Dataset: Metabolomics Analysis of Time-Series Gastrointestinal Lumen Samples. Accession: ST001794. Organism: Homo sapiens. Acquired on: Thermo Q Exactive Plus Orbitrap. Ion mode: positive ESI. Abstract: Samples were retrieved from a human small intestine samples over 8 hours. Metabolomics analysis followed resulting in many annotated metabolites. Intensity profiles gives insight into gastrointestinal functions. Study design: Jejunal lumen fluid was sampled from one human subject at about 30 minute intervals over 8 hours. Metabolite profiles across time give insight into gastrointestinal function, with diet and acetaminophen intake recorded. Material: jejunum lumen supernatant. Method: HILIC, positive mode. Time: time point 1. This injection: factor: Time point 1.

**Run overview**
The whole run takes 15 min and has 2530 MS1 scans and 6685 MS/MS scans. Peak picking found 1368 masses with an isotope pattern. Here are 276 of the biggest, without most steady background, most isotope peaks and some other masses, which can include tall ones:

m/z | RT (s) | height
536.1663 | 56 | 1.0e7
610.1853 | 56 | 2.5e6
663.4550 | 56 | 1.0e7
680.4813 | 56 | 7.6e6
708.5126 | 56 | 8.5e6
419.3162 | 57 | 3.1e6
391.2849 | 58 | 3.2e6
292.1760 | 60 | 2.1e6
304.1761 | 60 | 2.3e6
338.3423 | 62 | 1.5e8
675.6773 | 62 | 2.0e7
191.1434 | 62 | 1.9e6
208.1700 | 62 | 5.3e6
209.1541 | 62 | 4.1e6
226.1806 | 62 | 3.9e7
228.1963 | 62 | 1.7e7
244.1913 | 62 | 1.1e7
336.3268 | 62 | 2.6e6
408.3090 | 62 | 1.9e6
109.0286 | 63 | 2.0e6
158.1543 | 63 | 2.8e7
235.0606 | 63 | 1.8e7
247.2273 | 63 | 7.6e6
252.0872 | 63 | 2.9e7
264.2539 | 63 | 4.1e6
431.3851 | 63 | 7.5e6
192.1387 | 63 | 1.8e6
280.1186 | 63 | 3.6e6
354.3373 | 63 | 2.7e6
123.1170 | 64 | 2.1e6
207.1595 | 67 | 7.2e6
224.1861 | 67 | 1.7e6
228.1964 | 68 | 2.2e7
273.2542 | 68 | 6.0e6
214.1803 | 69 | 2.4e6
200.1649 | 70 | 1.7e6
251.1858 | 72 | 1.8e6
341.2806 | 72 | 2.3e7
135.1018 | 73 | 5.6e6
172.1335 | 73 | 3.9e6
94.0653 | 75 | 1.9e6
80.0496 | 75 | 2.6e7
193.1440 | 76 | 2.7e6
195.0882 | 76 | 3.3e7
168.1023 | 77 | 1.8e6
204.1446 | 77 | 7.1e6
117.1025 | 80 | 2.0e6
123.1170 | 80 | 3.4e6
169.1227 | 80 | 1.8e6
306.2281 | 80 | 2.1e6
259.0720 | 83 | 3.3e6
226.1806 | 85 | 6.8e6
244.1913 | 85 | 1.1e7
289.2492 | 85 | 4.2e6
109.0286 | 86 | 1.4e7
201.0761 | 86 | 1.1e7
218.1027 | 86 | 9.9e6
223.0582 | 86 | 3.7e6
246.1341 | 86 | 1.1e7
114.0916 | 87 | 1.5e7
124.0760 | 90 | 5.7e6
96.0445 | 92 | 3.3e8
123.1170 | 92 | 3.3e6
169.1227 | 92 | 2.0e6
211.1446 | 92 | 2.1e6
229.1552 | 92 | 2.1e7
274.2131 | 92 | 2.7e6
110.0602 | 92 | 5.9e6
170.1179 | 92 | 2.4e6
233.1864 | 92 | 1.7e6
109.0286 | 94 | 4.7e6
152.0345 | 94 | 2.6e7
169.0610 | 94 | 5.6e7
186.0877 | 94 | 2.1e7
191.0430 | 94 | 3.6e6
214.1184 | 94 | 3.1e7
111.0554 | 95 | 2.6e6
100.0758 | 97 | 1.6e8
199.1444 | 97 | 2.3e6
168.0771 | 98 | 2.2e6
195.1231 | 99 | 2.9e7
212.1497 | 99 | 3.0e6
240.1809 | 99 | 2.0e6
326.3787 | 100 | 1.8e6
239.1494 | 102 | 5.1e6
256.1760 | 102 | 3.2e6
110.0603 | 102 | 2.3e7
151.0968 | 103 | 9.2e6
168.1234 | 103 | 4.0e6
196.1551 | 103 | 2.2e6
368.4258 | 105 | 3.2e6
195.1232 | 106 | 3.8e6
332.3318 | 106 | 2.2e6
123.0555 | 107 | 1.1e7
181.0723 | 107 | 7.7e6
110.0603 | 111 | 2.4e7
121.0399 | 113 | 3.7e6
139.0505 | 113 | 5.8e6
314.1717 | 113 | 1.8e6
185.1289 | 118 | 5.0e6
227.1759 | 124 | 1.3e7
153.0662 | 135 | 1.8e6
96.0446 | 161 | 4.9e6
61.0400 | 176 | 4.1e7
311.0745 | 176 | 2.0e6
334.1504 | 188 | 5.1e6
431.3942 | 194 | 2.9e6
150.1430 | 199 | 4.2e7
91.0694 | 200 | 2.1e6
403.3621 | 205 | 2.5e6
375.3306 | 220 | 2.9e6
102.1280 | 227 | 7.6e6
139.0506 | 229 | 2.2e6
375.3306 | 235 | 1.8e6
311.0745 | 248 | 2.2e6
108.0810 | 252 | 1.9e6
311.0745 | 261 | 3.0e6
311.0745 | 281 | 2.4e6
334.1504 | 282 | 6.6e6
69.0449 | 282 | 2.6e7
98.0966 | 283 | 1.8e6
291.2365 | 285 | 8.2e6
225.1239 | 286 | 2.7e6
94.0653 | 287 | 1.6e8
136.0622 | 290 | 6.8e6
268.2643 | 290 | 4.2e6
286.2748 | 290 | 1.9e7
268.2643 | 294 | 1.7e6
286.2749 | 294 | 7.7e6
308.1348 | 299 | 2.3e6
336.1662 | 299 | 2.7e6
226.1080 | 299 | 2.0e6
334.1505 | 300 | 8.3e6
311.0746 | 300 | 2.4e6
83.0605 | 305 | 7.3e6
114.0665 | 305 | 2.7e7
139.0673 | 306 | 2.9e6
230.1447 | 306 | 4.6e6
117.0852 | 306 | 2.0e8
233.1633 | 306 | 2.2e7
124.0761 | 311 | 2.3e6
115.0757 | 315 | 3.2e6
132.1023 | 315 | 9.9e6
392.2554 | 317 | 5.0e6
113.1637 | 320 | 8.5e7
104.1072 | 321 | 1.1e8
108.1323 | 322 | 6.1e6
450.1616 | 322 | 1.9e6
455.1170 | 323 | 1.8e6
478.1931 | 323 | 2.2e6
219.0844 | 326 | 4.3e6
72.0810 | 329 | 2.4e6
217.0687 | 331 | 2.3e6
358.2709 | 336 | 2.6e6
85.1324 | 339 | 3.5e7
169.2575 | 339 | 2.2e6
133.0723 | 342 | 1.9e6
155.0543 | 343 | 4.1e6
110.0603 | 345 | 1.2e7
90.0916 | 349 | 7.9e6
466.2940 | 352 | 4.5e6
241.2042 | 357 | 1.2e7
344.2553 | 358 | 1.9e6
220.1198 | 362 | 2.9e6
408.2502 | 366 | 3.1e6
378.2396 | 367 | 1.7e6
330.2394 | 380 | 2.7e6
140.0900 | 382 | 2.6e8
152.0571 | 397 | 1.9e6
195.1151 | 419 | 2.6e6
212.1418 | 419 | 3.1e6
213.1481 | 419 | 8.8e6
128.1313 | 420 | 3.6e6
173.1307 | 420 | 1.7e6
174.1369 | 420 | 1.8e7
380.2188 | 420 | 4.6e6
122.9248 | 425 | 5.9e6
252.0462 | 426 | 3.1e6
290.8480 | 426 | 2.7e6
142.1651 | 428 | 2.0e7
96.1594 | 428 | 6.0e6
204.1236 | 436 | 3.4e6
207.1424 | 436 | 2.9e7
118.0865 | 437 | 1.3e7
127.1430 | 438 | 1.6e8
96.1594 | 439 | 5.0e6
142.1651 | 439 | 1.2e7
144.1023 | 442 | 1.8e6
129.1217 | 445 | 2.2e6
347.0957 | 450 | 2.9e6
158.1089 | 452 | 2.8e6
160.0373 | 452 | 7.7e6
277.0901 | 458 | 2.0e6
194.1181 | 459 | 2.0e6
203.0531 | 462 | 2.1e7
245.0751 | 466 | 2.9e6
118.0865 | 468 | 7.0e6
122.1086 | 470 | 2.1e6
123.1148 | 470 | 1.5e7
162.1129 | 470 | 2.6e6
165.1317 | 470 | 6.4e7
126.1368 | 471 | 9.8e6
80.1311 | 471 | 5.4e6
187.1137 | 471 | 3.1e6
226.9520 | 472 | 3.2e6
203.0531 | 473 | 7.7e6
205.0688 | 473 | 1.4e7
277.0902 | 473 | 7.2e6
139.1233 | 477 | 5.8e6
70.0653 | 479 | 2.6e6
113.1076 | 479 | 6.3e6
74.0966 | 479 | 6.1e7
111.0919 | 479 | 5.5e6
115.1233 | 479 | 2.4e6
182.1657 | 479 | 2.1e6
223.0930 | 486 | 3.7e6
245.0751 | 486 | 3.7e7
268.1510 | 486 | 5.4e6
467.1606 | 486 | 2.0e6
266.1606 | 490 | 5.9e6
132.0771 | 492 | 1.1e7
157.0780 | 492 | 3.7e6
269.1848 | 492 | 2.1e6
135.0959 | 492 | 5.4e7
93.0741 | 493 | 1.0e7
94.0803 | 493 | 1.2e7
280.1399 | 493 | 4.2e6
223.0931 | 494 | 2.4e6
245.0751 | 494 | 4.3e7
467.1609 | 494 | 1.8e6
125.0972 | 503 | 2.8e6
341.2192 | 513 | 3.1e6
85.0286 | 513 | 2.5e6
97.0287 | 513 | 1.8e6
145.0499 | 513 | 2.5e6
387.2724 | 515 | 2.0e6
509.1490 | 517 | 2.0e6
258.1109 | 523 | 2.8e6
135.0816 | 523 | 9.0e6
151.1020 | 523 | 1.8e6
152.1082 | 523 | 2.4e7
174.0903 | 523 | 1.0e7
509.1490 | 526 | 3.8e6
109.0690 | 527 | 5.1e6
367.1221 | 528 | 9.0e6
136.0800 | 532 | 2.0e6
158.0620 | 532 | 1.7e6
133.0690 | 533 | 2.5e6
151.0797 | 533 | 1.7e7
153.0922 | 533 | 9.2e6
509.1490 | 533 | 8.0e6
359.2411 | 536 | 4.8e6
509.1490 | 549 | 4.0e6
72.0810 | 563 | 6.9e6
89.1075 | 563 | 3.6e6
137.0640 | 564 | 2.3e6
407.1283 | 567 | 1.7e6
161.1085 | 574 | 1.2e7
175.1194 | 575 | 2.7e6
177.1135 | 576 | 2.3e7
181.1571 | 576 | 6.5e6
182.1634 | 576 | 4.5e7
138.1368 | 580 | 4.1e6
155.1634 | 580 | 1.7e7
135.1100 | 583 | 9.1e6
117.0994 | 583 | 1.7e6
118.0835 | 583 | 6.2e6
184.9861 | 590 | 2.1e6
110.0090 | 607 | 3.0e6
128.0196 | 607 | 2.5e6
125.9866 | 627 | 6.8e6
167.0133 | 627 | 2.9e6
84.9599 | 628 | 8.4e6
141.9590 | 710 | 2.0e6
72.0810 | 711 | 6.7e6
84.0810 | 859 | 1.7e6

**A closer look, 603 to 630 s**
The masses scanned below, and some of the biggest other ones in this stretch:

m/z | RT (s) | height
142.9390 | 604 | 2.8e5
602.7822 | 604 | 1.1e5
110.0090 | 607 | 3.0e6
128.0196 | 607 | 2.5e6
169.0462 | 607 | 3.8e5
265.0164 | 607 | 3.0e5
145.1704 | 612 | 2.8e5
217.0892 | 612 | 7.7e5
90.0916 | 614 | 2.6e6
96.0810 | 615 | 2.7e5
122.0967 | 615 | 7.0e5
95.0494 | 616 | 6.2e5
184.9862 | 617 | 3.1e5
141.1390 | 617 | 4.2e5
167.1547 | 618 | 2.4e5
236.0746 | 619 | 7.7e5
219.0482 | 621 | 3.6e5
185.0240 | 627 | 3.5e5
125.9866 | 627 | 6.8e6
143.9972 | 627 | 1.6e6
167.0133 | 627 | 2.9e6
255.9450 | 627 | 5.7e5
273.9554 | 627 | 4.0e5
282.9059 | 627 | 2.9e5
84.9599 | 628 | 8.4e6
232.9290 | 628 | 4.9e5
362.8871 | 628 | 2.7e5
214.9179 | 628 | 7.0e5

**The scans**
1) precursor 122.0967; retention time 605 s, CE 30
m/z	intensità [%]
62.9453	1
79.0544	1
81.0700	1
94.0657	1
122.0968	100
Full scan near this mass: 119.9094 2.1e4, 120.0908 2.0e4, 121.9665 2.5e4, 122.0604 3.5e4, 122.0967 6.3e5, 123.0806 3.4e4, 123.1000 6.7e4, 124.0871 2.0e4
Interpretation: Assigned product ions: 94.0657 C6H8N+, 81.0700 C6H9+, 79.0544 C6H7+. Ion formula C8H12N+; adduct and structure open. Confidence 1.00.

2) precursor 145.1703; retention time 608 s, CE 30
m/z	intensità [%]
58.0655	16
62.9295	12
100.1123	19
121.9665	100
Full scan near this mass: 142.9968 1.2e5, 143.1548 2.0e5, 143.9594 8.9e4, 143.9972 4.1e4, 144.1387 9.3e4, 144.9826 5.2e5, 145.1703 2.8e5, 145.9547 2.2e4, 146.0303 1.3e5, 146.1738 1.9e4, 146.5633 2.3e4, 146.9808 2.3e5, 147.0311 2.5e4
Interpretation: Ion formula probably C8H21N2+. Much of the strong signal is not assigned to this ion. The spectrum may be mixed.

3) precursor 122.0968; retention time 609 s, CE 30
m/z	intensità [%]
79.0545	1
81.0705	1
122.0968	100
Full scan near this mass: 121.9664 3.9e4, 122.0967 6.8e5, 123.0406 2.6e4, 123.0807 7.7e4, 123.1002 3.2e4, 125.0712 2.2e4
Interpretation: Ion formula C8H12N+; adduct and structure open. A better scan would help confirm this. Confidence 0.97.

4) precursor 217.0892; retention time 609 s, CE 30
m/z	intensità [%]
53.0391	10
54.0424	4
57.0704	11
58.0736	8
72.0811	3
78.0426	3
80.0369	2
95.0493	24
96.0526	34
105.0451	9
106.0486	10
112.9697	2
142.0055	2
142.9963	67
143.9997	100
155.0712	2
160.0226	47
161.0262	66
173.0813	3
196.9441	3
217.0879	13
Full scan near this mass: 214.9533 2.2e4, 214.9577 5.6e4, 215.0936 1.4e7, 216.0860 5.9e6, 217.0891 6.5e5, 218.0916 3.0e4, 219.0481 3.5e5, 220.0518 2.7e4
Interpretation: Probably not a sample metabolite as such: magnesium adduct ion, MgC4H16N3O4Na+. Confidence 0.55.

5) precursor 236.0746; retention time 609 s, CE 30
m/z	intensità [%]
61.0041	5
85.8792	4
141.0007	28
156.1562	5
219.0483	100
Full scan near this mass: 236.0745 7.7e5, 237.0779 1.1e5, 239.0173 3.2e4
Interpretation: Mass differences fit NH3 to 219.0483. Peaks explained: 219.0483 C12H11O2S+, 141.0007 C6H5O2S+. Ion formula probably C12H14NO2S+. Confidence 0.83.

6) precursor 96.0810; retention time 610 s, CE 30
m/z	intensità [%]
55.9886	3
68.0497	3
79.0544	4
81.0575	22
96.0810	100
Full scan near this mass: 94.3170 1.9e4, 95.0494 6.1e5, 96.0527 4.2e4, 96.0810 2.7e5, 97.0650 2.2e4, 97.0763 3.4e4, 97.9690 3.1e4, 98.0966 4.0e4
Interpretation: Fragment formulas: 79.0544 C6H7+, 68.0497 C4H6N+. Ion C6H10N+, likely [M+H]+ of C6H9N; structure open. Confidence 0.93.
Chance of each structure for C6H9N [M+H]+:
  2,5-Dimethyl-1H-pyrrole, Cc1ccc(C)[nH]1 0.47
  2,4-dimethyl-1H-pyrrole, Cc1c[nH]c(C)c1 0.06
  2,3-dimethyl-1H-pyrrole, Cc1cc[nH]c1C 0.05
  3,4-dimethyl-1H-pyrrole, Cc1c[nH]cc1C 0.03
  something else 0.39

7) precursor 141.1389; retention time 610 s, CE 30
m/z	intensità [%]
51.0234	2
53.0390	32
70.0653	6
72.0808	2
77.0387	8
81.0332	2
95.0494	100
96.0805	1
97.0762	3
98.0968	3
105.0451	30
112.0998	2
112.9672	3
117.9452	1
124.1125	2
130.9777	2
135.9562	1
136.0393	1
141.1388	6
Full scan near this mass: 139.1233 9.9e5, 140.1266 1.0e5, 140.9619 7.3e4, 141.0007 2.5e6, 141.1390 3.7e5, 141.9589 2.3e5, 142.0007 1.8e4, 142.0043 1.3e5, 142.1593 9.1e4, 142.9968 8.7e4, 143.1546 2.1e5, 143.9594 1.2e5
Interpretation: Ion C8H17N2+, likely [M+H]+ of C8H16N2; structure open. Much of the strong signal is not assigned to this ion. The spectrum may be mixed.

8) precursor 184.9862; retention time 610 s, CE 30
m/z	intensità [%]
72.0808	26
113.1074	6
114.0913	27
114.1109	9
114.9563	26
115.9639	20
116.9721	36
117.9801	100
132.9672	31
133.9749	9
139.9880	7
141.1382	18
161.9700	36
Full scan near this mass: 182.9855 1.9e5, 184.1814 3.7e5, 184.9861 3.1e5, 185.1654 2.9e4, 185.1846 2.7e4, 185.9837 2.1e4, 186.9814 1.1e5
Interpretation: Reads as inorganic or metal-containing ion. Confidence 0.80.

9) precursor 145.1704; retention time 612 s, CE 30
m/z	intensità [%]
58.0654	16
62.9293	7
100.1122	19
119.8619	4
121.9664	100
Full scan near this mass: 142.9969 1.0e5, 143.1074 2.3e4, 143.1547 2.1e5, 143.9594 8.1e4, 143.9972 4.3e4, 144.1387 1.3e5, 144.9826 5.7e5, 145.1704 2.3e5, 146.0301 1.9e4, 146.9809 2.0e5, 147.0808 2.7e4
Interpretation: Fragments: 100.1122 C6H14N+, 58.0654 C3H8N+. Ion formula probably C8H21N2+. Much of the strong signal is not assigned to this ion. The spectrum may be mixed.

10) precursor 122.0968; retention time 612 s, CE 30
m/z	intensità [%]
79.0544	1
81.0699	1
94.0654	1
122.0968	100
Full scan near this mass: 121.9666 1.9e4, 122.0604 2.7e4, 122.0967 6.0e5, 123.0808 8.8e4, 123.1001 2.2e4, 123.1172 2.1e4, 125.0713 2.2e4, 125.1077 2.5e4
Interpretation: Ion formula C8H12N+; adduct and structure open. Confidence 0.99.

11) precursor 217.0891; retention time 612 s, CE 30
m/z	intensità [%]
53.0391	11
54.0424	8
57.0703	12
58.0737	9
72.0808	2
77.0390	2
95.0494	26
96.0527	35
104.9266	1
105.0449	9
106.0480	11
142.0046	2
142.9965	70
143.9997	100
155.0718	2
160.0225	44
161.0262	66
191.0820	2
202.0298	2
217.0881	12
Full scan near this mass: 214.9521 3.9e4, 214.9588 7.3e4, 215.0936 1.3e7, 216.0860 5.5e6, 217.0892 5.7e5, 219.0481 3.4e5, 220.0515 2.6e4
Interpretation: Probably not a sample metabolite as such: magnesium adduct ion, MgC4H16N3O4Na+. Confidence 0.55.

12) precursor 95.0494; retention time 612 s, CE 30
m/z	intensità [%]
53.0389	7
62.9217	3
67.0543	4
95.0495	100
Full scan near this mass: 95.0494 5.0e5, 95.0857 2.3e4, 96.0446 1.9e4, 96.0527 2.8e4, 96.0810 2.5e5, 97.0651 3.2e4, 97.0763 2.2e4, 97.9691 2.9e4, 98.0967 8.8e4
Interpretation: Assigned ions: 67.0543 C5H7+, 53.0389 C4H5+. Ion formula C6H7O+; adduct and structure open. Confidence 0.97.
Chance of each structure:
  2-methyltricyclo[1.1.0.02,4]butane-1-carbaldehyde, CC12C3C1C32C=O as [M+H]+ 0.07
  2-ethynylbut-3-enal, C#CC(C=C)C=O as [M+H]+ 0.07
  5-Methylfurfuryl alcohol, Cc1ccc(CO)o1 as [M+H-H2O]+ 0.05
  something else 0.81

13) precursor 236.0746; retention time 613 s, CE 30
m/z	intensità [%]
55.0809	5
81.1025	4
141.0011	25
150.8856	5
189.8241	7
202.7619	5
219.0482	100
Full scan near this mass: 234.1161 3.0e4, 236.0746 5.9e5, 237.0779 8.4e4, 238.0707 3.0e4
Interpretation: Assigned product ions: 219.0482 C12H11O2S+, 141.0011 C6H5O2S+. Ion formula C12H14NO2S+; adduct and structure open. Confidence 0.99.

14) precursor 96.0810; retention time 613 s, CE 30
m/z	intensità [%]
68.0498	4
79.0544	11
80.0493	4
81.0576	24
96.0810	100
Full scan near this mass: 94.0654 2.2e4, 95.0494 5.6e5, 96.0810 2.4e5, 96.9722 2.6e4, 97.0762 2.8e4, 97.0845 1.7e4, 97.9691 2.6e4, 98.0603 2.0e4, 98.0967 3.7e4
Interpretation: Assigned product ions: 79.0544 C6H7+, 68.0498 C4H6N+. Ion C6H10N+, likely [M+H]+ of C6H9N; structure open. Confidence 0.94.
Chance of each structure for C6H9N [M+H]+:
  2,5-Dimethyl-1H-pyrrole, Cc1ccc(C)[nH]1 0.47
  2,4-dimethyl-1H-pyrrole, Cc1c[nH]c(C)c1 0.06
  2,3-dimethyl-1H-pyrrole, Cc1cc[nH]c1C 0.05
  3,4-dimethyl-1H-pyrrole, Cc1c[nH]cc1C 0.03
  something else 0.39

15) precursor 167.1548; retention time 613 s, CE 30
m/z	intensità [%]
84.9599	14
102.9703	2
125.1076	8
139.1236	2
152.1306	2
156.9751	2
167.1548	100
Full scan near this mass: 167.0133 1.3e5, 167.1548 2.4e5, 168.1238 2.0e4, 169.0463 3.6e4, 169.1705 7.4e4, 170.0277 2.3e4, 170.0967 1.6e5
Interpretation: Mass differences fit C2H4 to 139.1236, C3H6 to 125.1076. Ion formula probably C10H19N2+.

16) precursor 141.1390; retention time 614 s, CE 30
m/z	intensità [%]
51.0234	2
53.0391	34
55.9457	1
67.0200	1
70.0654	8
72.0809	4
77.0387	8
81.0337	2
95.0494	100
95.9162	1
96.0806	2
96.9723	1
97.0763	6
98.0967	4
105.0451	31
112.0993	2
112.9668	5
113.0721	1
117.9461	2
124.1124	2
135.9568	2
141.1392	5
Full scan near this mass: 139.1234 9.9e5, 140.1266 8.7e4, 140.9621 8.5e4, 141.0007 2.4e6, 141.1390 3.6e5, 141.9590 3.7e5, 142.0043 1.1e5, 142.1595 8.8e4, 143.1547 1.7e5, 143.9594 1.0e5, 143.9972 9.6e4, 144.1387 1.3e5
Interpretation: Peaks explained: 77.0387 C6H5+, 53.0391 C4H5+. Ion C8H17N2+, likely [M+H]+ of C8H16N2; structure open. Much of the strong signal is not assigned to this ion. The spectrum may be mixed.

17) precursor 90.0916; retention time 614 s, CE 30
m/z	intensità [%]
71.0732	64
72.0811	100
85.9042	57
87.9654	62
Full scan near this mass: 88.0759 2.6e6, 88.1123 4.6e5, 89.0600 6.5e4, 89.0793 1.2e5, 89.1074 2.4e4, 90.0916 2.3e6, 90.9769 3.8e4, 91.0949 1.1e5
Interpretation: Mass differences fit H2O to 72.0811. Ion C4H12NO+, likely [M+H]+ of C4H11NO; structure open. Confidence 0.78.
Chance of each structure for C4H11NO [M+H]+:
  Dimethylethanolamine, CN(C)CCO 0.41
  2-(ethylamino)ethanol, CCNCCO 0.08
  propan-2-yloxymethanamine, CC(C)OCN 0.07
  something else 0.44

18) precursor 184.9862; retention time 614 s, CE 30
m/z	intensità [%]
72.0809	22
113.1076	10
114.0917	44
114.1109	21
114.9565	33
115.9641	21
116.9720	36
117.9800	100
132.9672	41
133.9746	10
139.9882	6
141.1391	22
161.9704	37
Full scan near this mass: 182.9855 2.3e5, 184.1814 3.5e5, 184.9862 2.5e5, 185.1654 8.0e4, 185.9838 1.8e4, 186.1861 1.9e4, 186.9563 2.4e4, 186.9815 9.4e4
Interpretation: Reads as inorganic or metal-containing ion. Confidence 0.80.

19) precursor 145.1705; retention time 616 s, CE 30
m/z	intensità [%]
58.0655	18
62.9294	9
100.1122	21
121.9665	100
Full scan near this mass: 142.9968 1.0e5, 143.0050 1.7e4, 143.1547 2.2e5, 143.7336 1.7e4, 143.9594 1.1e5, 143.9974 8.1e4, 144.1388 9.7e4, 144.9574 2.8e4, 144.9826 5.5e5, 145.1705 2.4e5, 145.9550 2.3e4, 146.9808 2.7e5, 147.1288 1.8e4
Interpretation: Fragment formulas: 100.1122 C6H14N+, 58.0655 C3H8N+. Ion formula probably C8H21N2+. Much of the strong signal is not assigned to this ion. The spectrum may be mixed.

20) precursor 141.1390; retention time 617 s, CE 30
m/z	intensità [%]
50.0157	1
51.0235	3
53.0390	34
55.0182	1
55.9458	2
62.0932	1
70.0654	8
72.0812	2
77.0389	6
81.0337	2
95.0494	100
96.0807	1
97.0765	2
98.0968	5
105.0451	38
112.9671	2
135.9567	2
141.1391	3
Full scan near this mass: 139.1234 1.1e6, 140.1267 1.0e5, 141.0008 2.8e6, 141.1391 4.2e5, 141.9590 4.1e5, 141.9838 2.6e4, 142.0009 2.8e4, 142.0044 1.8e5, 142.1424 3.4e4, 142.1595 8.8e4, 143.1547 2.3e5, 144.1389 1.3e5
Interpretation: Assigned product ions: 70.0654 C4H8N+, 53.0390 C4H5+. Ion C8H17N2+, likely [M+H]+ of C8H16N2; structure open. Much of the strong signal is not assigned to this ion. The spectrum may be mixed.

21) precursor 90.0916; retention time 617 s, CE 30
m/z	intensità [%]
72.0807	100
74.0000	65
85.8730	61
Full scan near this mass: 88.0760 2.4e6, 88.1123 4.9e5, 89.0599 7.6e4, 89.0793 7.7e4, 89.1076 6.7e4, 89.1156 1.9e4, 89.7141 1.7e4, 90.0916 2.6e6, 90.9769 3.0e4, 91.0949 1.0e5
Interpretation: Mass differences fit H2O to 72.0807. Ion C4H12NO+, likely [M+H]+ of C4H11NO; structure open.

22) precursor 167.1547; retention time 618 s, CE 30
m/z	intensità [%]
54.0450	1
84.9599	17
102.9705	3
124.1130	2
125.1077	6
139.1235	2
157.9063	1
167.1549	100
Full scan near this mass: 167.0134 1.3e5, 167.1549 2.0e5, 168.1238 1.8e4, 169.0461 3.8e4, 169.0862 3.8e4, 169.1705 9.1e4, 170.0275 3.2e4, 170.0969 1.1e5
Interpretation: Mass differences fit C2H4 to 139.1235, C3H6 to 125.1077. Ion formula C10H19N2+; adduct and structure open. A better scan would help confirm this.

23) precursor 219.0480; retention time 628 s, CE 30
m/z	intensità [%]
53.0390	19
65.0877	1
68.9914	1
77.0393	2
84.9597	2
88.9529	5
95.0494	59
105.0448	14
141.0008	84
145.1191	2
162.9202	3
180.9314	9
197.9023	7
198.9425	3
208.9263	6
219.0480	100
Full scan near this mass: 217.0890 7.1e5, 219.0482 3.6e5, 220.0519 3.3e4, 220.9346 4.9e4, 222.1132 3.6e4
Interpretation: Mass differences fit C6H6 to 141.0008. Tentatively Diphenylsulfone, O=S(=O)(c1ccccc1)c1ccccc1 (C12H10O2S, [M+H]+). This ion alone may not settle the call. Confidence 0.56.

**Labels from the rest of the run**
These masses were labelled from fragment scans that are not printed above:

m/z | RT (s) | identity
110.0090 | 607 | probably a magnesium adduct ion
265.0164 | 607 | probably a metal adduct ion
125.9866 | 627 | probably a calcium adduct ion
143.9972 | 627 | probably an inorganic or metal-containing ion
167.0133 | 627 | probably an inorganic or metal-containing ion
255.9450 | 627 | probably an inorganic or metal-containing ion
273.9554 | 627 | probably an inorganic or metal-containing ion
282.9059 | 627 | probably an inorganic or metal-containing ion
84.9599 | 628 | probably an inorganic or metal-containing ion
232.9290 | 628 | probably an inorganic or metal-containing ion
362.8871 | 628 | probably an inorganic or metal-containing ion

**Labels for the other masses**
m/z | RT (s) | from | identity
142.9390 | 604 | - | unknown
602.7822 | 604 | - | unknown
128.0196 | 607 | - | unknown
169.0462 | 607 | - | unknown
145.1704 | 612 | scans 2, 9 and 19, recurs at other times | tentatively C8H21N2+ (the spectrum may be mixed) (perhaps background, or a peak's tail)
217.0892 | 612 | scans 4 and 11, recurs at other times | probably a magnesium adduct ion (perhaps background, or a peak's tail)
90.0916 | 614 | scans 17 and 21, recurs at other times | probably C4H11NO [M+H]+ (perhaps background, or a peak's tail)
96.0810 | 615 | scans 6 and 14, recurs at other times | probably C6H9N [M+H]+ (perhaps background, or a peak's tail)
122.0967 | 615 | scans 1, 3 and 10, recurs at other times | C8H12N+ (perhaps background, or a peak's tail)
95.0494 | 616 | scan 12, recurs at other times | C6H7O+ (perhaps background, or a peak's tail)
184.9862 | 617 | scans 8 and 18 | probably an inorganic or metal-containing ion
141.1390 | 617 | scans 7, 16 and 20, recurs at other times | probably C8H16N2 [M+H]+ (the spectrum may be mixed) (perhaps background, or a peak's tail)
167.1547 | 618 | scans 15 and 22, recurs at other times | tentatively C10H19N2+ (perhaps background, or a peak's tail)
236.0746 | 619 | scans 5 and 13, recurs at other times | tentatively C12H14NO2S+ (perhaps background, or a peak's tail)
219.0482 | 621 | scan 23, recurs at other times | tentatively Diphenylsulfone, C12H10O2S [M+H]+, usually a lab contaminant (perhaps background, or a peak's tail)
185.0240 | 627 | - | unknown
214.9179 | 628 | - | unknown